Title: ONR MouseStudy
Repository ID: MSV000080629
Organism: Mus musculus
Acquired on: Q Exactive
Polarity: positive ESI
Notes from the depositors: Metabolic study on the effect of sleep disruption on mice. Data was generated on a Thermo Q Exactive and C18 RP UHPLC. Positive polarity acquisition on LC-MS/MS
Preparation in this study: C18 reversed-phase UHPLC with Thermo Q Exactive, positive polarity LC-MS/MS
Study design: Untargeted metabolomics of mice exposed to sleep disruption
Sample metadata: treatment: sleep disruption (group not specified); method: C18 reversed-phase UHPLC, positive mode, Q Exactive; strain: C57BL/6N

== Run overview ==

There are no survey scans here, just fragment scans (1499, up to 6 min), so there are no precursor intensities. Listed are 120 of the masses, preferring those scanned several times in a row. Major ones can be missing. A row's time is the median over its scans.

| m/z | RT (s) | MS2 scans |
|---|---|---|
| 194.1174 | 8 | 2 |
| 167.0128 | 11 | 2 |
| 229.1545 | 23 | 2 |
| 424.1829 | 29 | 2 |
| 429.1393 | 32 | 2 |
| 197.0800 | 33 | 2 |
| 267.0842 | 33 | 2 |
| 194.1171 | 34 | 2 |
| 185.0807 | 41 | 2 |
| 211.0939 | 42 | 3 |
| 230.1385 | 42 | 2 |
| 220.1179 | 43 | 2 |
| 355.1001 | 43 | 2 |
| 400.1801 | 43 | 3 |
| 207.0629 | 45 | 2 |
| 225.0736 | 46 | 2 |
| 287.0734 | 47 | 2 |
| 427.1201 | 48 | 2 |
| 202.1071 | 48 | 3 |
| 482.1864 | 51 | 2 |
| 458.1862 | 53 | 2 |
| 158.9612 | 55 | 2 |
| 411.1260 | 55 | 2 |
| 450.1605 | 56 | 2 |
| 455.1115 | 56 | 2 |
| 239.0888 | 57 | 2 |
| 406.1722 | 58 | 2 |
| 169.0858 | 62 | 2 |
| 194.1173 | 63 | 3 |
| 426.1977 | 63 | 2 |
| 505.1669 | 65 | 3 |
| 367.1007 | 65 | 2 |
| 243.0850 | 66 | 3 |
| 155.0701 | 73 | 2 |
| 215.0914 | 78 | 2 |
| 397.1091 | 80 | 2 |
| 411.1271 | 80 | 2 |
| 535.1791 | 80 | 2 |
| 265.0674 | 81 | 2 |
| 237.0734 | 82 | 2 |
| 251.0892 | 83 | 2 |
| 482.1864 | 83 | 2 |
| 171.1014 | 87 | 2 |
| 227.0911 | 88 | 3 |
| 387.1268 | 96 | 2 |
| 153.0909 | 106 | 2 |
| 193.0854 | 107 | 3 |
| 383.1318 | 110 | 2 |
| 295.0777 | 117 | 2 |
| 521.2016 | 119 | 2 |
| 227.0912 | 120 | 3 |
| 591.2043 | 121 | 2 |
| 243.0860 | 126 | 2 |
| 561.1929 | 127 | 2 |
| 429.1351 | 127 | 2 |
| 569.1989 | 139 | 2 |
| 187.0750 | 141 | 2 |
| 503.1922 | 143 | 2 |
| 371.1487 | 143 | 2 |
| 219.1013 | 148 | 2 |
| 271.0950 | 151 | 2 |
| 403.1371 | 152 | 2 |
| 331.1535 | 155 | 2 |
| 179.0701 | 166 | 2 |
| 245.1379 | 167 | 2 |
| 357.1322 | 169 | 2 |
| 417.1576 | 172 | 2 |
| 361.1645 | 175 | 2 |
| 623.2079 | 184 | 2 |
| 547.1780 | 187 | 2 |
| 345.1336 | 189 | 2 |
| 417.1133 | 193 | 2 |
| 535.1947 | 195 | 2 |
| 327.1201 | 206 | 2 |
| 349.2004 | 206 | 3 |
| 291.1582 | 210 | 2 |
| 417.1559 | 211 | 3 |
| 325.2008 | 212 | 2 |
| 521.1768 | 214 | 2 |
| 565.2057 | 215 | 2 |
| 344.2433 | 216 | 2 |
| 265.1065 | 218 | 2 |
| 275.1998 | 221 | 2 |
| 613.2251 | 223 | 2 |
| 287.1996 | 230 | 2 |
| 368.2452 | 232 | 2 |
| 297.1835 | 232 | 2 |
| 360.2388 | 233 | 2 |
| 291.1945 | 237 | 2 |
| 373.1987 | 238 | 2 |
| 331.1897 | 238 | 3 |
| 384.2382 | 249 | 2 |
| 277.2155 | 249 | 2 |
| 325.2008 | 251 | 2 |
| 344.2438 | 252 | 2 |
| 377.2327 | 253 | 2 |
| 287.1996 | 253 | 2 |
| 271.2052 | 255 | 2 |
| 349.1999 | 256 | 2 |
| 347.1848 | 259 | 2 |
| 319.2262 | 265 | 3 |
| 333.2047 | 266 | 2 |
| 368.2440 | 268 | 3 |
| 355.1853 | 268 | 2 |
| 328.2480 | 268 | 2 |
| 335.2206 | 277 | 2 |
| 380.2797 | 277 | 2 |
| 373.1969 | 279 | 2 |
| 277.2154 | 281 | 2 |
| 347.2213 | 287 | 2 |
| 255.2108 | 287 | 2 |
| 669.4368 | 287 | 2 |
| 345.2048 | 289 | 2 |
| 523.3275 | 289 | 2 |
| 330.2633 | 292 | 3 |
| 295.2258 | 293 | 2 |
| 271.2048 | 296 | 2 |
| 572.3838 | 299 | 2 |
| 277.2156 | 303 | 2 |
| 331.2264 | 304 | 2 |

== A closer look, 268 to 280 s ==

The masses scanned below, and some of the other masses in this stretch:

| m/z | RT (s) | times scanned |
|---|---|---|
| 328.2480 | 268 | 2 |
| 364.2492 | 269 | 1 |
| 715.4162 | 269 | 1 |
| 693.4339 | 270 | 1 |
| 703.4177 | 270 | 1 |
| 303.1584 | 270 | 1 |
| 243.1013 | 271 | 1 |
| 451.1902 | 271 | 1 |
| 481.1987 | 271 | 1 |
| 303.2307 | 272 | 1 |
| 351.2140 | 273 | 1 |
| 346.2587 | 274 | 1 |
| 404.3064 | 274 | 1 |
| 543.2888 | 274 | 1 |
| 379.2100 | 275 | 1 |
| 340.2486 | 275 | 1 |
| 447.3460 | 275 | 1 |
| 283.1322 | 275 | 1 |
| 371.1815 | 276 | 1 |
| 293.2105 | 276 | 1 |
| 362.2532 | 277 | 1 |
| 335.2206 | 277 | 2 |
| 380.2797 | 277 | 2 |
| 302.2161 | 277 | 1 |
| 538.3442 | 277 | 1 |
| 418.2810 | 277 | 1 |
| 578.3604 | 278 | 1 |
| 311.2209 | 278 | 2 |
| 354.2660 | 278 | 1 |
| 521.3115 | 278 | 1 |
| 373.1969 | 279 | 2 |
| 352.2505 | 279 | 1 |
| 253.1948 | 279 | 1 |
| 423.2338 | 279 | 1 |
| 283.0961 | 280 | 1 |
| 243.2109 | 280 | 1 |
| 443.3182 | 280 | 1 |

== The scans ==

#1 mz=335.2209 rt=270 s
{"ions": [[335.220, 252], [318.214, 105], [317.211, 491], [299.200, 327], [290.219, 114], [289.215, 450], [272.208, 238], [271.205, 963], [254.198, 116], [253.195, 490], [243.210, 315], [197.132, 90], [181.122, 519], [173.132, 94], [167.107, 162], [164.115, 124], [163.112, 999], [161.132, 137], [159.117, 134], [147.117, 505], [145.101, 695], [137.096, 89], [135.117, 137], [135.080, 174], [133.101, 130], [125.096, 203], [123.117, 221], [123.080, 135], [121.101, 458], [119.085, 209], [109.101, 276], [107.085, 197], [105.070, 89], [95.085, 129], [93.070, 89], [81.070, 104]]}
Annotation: Ion formula C20H31O4+; adduct and structure open. Confidence 1.00.
Assigned peaks: 335.220 precursor; 317.211 C20H29O3+ (H2O lost); 299.200 C20H27O2+ (2 H2O lost); 289.215 C19H29O2+ (CH2O2 lost); 271.205 C19H27O+ (CH2O2 + H2O lost); 253.195 C19H25+; 243.210 C18H27+ (C2H4O4 lost); 181.122 C11H17O2+; 173.132 C13H17+; 167.107 C10H15O2+; 163.112 C11H15O+; 161.132 C12H17+; 159.117 C12H15+; 147.117 C11H15+; 145.101 C11H13+; 137.096 C9H13O+; 135.117 C10H15+; 135.080 C9H11O+; 133.101 C10H13+; 125.096 C8H13O+; 123.117 C9H15+; 123.080 C8H11O+; 121.101 C9H13+; 119.085 C9H11+; 109.101 C8H13+; 107.085 C8H11+; 105.070 C8H9+; 95.085 C7H11+; 93.070 C7H9+; 81.070 C6H9+

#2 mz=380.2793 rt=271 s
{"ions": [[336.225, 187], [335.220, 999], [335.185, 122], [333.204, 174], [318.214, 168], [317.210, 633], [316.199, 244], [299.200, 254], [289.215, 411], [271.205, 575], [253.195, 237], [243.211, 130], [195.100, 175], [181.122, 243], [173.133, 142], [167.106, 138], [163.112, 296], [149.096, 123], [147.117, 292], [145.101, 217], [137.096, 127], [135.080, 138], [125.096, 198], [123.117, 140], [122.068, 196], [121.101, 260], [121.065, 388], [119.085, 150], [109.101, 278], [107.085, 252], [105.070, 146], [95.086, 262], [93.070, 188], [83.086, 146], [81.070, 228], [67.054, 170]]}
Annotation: Ion C22H38NO4+, likely [M+NH4]+ of C22H34O4; structure open. Confidence 0.82.
Assigned peaks: 335.220 C20H31O4+ (C2H7N lost); 317.210 C20H29O3+; 299.200 C20H27O2+; 289.215 C19H29O2+ (C3H9NO2 lost); 271.205 C19H27O+; 253.195 C19H25+; 243.211 C18H27+; 181.122 C11H17O2+; 173.133 C13H17+; 167.106 C10H15O2+; 163.112 C11H15O+; 149.096 C10H13O+; 147.117 C11H15+; 145.101 C11H13+; 137.096 C9H13O+; 135.080 C9H11O+; 125.096 C8H13O+; 123.117 C9H15+; 121.101 C9H13+; 119.085 C9H11+; 109.101 C8H13+; 107.085 C8H11+; 105.070 C8H9+; 95.086 C7H11+; 93.070 C7H9+; 83.086 C6H11+; 81.070 C6H9+; 67.054 C5H7+

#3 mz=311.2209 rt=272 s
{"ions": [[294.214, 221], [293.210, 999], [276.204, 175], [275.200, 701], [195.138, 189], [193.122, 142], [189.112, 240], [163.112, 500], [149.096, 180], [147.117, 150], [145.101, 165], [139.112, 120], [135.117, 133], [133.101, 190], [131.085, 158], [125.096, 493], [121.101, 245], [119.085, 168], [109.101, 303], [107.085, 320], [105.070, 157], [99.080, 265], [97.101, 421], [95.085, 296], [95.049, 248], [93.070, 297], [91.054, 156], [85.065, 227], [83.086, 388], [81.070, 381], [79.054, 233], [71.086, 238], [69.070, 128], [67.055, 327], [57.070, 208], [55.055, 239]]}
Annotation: Ion formula C18H31O4+; adduct and structure open. Confidence 1.00.
Assigned peaks: 293.210 C18H29O3+ (H2O lost); 275.200 C18H27O2+ (2 H2O lost); 195.138 C12H19O2+; 193.122 C12H17O2+; 189.112 C9H17O4+; 163.112 C11H15O+; 149.096 C10H13O+; 147.117 C11H15+; 145.101 C11H13+; 139.112 C9H15O+; 135.117 C10H15+; 133.101 C10H13+; 131.085 C10H11+; 125.096 C8H13O+; 121.101 C9H13+; 119.085 C9H11+; 109.101 C8H13+; 107.085 C8H11+; 105.070 C8H9+; 99.080 C6H11O+; 97.101 C7H13+; 95.085 C7H11+; 95.049 C6H7O+; 93.070 C7H9+; 91.054 C7H7+; 85.065 C5H9O+; 83.086 C6H11+; 81.070 C6H9+; 79.054 C6H7+; 71.086 C5H11+; 69.070 C5H9+; 67.055 C5H7+; 57.070 C4H9+; 55.055 C4H7+

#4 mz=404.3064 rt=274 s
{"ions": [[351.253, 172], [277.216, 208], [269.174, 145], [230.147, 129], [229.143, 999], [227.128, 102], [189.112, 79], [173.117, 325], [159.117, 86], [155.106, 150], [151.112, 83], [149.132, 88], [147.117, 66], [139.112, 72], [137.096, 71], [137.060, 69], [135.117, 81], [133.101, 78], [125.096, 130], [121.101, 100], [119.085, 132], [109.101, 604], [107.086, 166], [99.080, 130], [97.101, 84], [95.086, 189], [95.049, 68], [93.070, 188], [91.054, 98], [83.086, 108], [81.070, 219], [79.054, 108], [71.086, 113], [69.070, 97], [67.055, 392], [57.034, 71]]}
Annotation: Low-mass fragments fit 173.117 C9H17O3+, 159.117 C12H15+, 151.112 C10H15O+, 149.132 C11H17+, 147.117 C11H15+, 135.117 C10H15+, 133.101 C10H13+, 125.096 C8H13O+, 121.101 C9H13+, 119.085 C9H11+, 109.101 C8H13+, 107.086 C8H11+, 99.080 C6H11O+, 97.101 C7H13+, 95.086 C7H11+, 93.070 C7H9+, 91.054 C7H7+, 83.086 C6H11+, 81.070 C6H9+, 79.054 C6H7+, 71.086 C5H11+, 69.070 C5H9+, 67.055 C5H7+, 57.034 C3H5O+.

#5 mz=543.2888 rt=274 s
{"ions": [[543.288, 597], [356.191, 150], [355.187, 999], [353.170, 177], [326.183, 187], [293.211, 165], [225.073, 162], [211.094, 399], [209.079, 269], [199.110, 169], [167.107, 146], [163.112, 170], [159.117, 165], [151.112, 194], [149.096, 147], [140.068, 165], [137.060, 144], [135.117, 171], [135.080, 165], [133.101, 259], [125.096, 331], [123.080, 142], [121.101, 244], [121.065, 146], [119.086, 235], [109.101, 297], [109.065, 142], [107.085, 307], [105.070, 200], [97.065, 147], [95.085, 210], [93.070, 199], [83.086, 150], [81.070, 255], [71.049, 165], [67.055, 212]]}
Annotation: Low-mass fragments fit 163.112 C11H15O+, 159.117 C12H15+, 151.112 C10H15O+, 149.096 C10H13O+, 135.117 C10H15+, 135.080 C9H11O+, 133.101 C10H13+, 125.096 C8H13O+, 121.101 C9H13+, 119.086 C9H11+, 109.101 C8H13+, 107.085 C8H11+, 105.070 C8H9+, 97.065 C6H9O+, 95.085 C7H11+, 93.070 C7H9+, 83.086 C6H11+, 81.070 C6H9+, 71.049 C4H7O+, 67.055 C5H7+.

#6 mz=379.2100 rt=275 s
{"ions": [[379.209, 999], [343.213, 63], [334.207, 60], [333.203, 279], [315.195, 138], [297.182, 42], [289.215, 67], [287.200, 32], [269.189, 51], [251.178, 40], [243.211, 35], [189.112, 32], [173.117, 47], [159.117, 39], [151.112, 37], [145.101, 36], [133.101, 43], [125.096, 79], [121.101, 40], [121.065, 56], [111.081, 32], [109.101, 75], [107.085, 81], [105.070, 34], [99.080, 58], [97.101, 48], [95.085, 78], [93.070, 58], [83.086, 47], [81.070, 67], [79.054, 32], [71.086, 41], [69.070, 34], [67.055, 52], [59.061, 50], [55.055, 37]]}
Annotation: Precursor loses CH2O2 + H2O to 315.195. Low-mass fragments fit 173.117 C9H17O3+, 159.117 C12H15+, 151.112 C10H15O+, 145.101 C11H13+, 133.101 C10H13+, 121.101 C9H13+, 111.081 C7H11O+, 109.101 C8H13+, 107.085 C8H11+, 105.070 C8H9+, 99.080 C6H11O+, 97.101 C7H13+, 95.085 C7H11+, 93.070 C7H9+, 83.086 C6H11+, 81.070 C6H9+, 79.054 C6H7+, 71.086 C5H11+, 69.070 C5H9+, 67.055 C5H7+, 59.061 C2H7N2+, 55.055 C4H7+.

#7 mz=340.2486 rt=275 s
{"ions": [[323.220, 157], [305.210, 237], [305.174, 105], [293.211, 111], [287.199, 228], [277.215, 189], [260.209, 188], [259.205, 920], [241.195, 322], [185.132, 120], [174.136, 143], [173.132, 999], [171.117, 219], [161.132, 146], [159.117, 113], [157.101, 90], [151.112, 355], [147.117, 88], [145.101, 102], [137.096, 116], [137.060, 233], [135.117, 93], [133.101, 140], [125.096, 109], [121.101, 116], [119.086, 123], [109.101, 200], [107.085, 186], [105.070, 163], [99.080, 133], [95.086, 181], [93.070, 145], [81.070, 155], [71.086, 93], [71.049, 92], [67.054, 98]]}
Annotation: Ion C19H34NO4+, likely [M+NH4]+ of C19H30O4; structure open. Confidence 0.95.
Assigned peaks: 323.220 C19H31O4+ (NH3 lost); 305.210 C19H29O3+ (H2O + NH3 lost); 293.211 C18H29O3+ (CH5NO lost); 287.199 C19H27O2+ (2 H2O + NH3 lost); 277.215 C18H29O2+ (CH5NO2 lost); 259.205 C18H27O+; 241.195 C18H25+; 185.132 C14H17+; 173.132 C13H17+; 171.117 C13H15+; 161.132 C12H17+; 159.117 C12H15+; 157.101 C12H13+; 151.112 C10H15O+; 147.117 C11H15+; 145.101 C11H13+; 137.096 C9H13O+; 135.117 C10H15+; 133.101 C10H13+; 125.096 C8H13O+; 121.101 C9H13+; 119.086 C9H11+; 109.101 C8H13+; 107.085 C8H11+; 105.070 C8H9+; 99.080 C6H11O+; 95.086 C7H11+; 93.070 C7H9+; 81.070 C6H9+; 71.086 C5H11+; 71.049 C4H7O+; 67.054 C5H7+

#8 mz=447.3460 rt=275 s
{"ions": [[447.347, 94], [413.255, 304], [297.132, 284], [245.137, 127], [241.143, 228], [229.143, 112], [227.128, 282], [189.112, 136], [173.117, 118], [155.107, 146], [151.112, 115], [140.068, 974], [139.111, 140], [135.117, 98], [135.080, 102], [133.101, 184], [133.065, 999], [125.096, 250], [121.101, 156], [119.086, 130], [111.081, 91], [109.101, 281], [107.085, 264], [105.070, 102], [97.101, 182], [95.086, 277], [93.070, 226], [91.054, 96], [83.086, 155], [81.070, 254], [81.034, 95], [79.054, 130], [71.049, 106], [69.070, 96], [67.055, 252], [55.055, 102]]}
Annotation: Best ion formula, uncertain: C28H47O4+. A better scan would help confirm this. Confidence 0.90.
Assigned peaks: 447.347 precursor; 241.143 C13H21O4+; 229.143 C12H21O4+; 227.128 C12H19O4+; 189.112 C9H17O4+; 173.117 C9H17O3+; 155.107 C9H15O2+; 151.112 C10H15O+; 139.111 C9H15O+; 135.117 C10H15+; 135.080 C9H11O+; 133.101 C10H13+; 133.065 C9H9O+; 125.096 C8H13O+; 121.101 C9H13+; 119.086 C9H11+; 111.081 C7H11O+; 109.101 C8H13+; 107.085 C8H11+; 105.070 C8H9+; 97.101 C7H13+; 95.086 C7H11+; 93.070 C7H9+; 91.054 C7H7+; 83.086 C6H11+; 81.070 C6H9+; 81.034 C5H5O+; 79.054 C6H7+; 71.049 C4H7O+; 69.070 C5H9+; 67.055 C5H7+; 55.055 C4H7+

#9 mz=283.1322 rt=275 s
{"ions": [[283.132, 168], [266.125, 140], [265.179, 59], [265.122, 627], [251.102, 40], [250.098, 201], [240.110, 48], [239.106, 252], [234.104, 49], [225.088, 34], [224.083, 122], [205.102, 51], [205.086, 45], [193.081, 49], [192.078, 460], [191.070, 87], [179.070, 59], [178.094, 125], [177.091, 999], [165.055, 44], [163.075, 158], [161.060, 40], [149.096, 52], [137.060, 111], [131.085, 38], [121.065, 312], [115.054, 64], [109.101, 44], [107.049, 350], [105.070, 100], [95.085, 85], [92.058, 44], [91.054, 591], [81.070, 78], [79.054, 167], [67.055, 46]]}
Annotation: Ion formula C18H19O3+; adduct and structure open. Confidence 0.99.
Assigned peaks: 283.132 precursor; 265.122 C18H17O2+ (H2O lost); 250.098 C17H14O2+•; 239.106 C16H15O2+ (C2H4O lost); 224.083 C15H12O2+•; 205.102 C16H13+ (C2H6O3 lost); 205.086 C12H13O3+ (C6H6 lost); 192.078 C11H12O3+•; 191.070 C11H11O3+ (C7H8 lost); 179.070 C10H11O3+; 177.091 C11H13O2+; 165.055 C9H9O3+; 163.075 C10H11O2+; 161.060 C10H9O2+; 149.096 C10H13O+; 115.054 C9H7+; 109.101 C8H13+; 107.049 C7H7O+; 105.070 C8H9+; 95.085 C7H11+; 91.054 C7H7+; 81.070 C6H9+; 79.054 C6H7+; 67.055 C5H7+

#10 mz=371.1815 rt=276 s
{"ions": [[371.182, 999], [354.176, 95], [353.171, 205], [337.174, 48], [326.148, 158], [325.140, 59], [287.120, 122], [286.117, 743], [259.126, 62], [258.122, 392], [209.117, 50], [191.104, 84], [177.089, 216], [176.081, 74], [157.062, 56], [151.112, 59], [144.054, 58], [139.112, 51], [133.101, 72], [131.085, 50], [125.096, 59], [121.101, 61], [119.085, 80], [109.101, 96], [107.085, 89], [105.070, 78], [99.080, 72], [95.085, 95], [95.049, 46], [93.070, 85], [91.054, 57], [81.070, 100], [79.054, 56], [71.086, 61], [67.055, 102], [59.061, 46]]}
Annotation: Best ion formula, uncertain: C20H28NaO5+. This ion alone may not settle the call. Confidence 0.83.
Assigned peaks: 371.182 precursor; 353.171 C20H26NaO4+ (H2O lost); 326.148 C18H23NaO4+•; 325.140 C18H22NaO4+ (C2H6O lost); 286.117 C15H19NaO4+•; 258.122 C14H19NaO3+•; 209.117 C12H17O3+; 191.104 C10H16NaO2+; 177.089 C9H14NaO2+; 157.062 C9H10NaO+; 151.112 C10H15O+; 139.112 C9H15O+; 133.101 C10H13+; 131.085 C10H11+; 125.096 C8H13O+; 121.101 C9H13+; 119.085 C9H11+; 109.101 C8H13+; 107.085 C8H11+; 105.070 C8H9+; 99.080 C6H11O+; 95.085 C7H11+; 95.049 C6H7O+; 93.070 C7H9+; 91.054 C7H7+; 81.070 C6H9+; 79.054 C6H7+; 71.086 C5H11+; 67.055 C5H7+

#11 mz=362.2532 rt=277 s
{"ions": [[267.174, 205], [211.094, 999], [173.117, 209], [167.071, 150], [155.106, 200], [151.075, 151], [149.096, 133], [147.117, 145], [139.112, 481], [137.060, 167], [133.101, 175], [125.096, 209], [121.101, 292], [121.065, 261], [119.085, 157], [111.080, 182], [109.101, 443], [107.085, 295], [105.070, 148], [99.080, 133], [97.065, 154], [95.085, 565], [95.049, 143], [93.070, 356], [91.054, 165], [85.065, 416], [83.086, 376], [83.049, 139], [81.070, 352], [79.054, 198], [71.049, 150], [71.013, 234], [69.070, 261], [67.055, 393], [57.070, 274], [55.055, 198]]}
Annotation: Ion C18H36NO6+, likely [M+NH4]+ of C18H32O6; structure open. Confidence 0.97. Class: Fatty Acyls.
Assigned peaks: 173.117 C9H17O3+; 167.071 C9H11O3+; 155.106 C9H15O2+; 151.075 C9H11O2+; 149.096 C10H13O+; 147.117 C11H15+; 139.112 C9H15O+; 133.101 C10H13+; 125.096 C8H13O+; 121.101 C9H13+; 119.085 C9H11+; 111.080 C7H11O+; 109.101 C8H13+; 107.085 C8H11+; 105.070 C8H9+; 99.080 C6H11O+; 97.065 C6H9O+; 95.085 C7H11+; 95.049 C6H7O+; 93.070 C7H9+; 91.054 C7H7+; 85.065 C5H9O+; 83.086 C6H11+; 83.049 C5H7O+; 81.070 C6H9+; 79.054 C6H7+; 71.049 C4H7O+; 71.013 C3H3O2+; 69.070 C5H9+; 67.055 C5H7+; 57.070 C4H9+; 55.055 C4H7+

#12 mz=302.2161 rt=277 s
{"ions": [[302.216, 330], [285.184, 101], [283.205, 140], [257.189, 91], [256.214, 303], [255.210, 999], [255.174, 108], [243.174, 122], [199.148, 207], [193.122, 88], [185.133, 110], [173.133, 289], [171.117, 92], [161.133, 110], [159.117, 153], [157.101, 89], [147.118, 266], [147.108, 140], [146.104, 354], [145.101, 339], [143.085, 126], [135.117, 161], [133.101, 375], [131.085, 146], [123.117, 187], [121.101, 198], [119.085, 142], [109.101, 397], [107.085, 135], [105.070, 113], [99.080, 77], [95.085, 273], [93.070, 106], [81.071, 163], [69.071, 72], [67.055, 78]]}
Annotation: Low-mass fragments fit 123.117 C9H15+, 109.101 C8H13+, 99.080 C6H11O+, 95.085 C7H11+, 93.070 C7H9+.

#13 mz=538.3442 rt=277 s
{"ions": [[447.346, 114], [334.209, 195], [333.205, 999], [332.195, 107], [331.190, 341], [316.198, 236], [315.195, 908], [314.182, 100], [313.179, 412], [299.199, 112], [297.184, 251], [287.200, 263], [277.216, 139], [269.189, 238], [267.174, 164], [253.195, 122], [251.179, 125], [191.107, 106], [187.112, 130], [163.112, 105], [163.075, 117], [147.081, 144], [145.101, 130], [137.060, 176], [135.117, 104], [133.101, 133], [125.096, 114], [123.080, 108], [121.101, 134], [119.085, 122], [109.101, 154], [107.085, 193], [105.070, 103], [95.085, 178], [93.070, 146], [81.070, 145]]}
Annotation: Low-mass fragments fit 163.112 C11H15O+, 145.101 C11H13+, 135.117 C10H15+, 133.101 C10H13+, 125.096 C8H13O+, 121.101 C9H13+, 119.085 C9H11+, 109.101 C8H13+, 107.085 C8H11+, 105.070 C8H9+, 95.085 C7H11+, 93.070 C7H9+, 81.070 C6H9+.

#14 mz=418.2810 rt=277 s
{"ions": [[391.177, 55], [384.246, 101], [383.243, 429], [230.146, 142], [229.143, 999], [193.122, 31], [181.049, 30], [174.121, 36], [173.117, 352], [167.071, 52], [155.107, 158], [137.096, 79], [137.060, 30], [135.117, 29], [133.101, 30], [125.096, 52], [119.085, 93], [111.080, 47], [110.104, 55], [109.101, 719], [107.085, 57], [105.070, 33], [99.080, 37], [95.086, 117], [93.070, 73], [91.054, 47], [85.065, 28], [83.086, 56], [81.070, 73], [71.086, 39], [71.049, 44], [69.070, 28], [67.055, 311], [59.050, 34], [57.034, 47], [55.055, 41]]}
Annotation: Ion C21H40NO7+, likely [M+NH4]+ of C21H36O7; structure open. A better scan would help confirm this. Confidence 0.73.
Assigned peaks: 383.243 C21H35O6+ (H2O + NH3 lost); 229.143 C12H21O4+; 173.117 C9H17O3+; 167.071 C9H11O3+; 155.107 C9H15O2+; 137.096 C9H13O+; 125.096 C8H13O+; 119.085 C9H11+; 111.080 C7H11O+; 109.101 C8H13+; 107.085 C8H11+; 95.086 C7H11+; 93.070 C7H9+; 91.054 C7H7+; 83.086 C6H11+; 81.070 C6H9+; 71.049 C4H7O+; 67.055 C5H7+; 57.034 C3H5O+; 55.055 C4H7+

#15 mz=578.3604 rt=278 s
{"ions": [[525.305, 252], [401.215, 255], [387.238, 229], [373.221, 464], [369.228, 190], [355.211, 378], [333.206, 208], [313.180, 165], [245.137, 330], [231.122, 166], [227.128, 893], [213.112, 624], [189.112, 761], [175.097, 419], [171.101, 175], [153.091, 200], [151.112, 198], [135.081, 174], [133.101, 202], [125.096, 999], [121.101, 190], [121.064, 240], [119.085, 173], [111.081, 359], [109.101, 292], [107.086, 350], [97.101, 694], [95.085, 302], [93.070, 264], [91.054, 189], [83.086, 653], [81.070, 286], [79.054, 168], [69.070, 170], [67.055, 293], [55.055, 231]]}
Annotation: Candidate ion formulas, none certain: C31H52N3O5S+ 0.15. Low-mass fragments fit 151.112 C10H15O+, 135.081 C9H11O+, 133.101 C10H13+, 125.096 C8H13O+, 121.101 C9H13+, 119.085 C9H11+, 111.081 C7H11O+, 109.101 C8H13+, 107.086 C8H11+, 97.101 C7H13+, 95.085 C7H11+, 93.070 C7H9+, 91.054 C7H7+, 83.086 C6H11+, 81.070 C6H9+, 79.054 C6H7+, 69.070 C5H9+, 67.055 C5H7+, 55.055 C4H7+. Possible markers: 91.054 (benzyl or tropylium).

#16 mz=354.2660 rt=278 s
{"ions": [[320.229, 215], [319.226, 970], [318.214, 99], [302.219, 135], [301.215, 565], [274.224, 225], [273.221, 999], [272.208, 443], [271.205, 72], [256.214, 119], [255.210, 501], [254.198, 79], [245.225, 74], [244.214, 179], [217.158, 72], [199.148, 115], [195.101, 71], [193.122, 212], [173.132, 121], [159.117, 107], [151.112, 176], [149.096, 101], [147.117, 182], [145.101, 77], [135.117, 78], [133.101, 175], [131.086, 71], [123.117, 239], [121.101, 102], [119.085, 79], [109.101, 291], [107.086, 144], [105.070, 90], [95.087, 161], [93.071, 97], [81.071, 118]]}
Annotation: Low-mass fragments fit 151.112 C10H15O+, 149.096 C10H13O+, 147.117 C11H15+, 145.101 C11H13+, 135.117 C10H15+, 133.101 C10H13+, 131.086 C10H11+, 123.117 C9H15+, 121.101 C9H13+, 119.085 C9H11+, 109.101 C8H13+, 107.086 C8H11+, 105.070 C8H9+.

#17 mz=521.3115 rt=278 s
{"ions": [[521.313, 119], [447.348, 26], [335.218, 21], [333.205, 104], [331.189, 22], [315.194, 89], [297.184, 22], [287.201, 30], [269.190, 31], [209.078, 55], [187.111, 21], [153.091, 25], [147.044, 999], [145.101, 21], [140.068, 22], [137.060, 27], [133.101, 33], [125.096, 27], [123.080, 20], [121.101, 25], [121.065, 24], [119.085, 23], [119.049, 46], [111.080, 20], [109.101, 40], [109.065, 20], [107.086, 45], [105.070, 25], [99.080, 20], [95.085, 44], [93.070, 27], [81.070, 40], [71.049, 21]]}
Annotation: Candidate ion formulas, none certain: C29H45O8+ 0.34; C30H41N4O4+ 0.09.

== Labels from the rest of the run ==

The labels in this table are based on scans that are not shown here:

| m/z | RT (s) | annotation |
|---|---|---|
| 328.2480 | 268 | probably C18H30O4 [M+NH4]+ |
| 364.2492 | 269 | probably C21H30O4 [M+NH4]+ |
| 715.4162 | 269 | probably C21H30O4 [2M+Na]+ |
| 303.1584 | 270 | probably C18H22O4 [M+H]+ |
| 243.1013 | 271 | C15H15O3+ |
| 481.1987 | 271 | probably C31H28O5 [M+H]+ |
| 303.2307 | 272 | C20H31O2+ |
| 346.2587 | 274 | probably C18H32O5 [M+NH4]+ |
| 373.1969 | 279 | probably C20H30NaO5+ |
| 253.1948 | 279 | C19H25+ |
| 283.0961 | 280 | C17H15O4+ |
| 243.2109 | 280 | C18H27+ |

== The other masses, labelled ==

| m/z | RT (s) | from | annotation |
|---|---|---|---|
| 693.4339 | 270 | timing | probably [2M+H]+ of the molecule that gives 715.4162 (C21H30O4) |
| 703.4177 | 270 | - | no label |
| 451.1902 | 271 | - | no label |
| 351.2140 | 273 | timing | probably [M+Na]+ of the molecule that gives 346.2587 (C18H32O5) |
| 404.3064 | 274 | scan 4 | no label |
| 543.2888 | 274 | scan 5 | no label |
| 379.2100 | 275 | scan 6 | no label |
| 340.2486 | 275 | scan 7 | probably C19H30O4 [M+NH4]+ |
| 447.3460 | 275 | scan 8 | tentatively C28H47O4+ |
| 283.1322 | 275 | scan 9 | C18H19O3+ |
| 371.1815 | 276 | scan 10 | tentatively C20H28NaO5+ |
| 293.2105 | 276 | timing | probably [M+H-2H2O]+ of the molecule that gives 346.2587 (C18H32O5) |
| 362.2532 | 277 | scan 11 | probably C18H32O6 [M+NH4]+ |
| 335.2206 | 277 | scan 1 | C20H31O4+ |
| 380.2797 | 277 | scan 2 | probably C22H34O4 [M+NH4]+ |
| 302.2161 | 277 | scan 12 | no label |
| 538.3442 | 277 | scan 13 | no label |
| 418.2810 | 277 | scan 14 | probably C21H36O7 [M+NH4]+ |
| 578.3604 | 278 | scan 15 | no label |
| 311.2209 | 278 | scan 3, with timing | probably [M+H-H2O]+ of the molecule that gives 346.2587 (C18H32O5) |
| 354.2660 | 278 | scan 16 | no label |
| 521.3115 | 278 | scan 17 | no label |
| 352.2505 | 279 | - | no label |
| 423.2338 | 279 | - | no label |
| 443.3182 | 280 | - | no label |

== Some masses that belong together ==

- At 269 s, 2 masses probably come from one molecule, C21H30O4: 715.4162 [2M+Na]+ and 693.4339 [2M+H]+.
- At 274 s, 4 masses probably come from one molecule, C18H32O5: 346.2587 [M+NH4]+, 351.2140 [M+Na]+, 311.2209 [M+H-H2O]+ and 293.2105 [M+H-2H2O]+.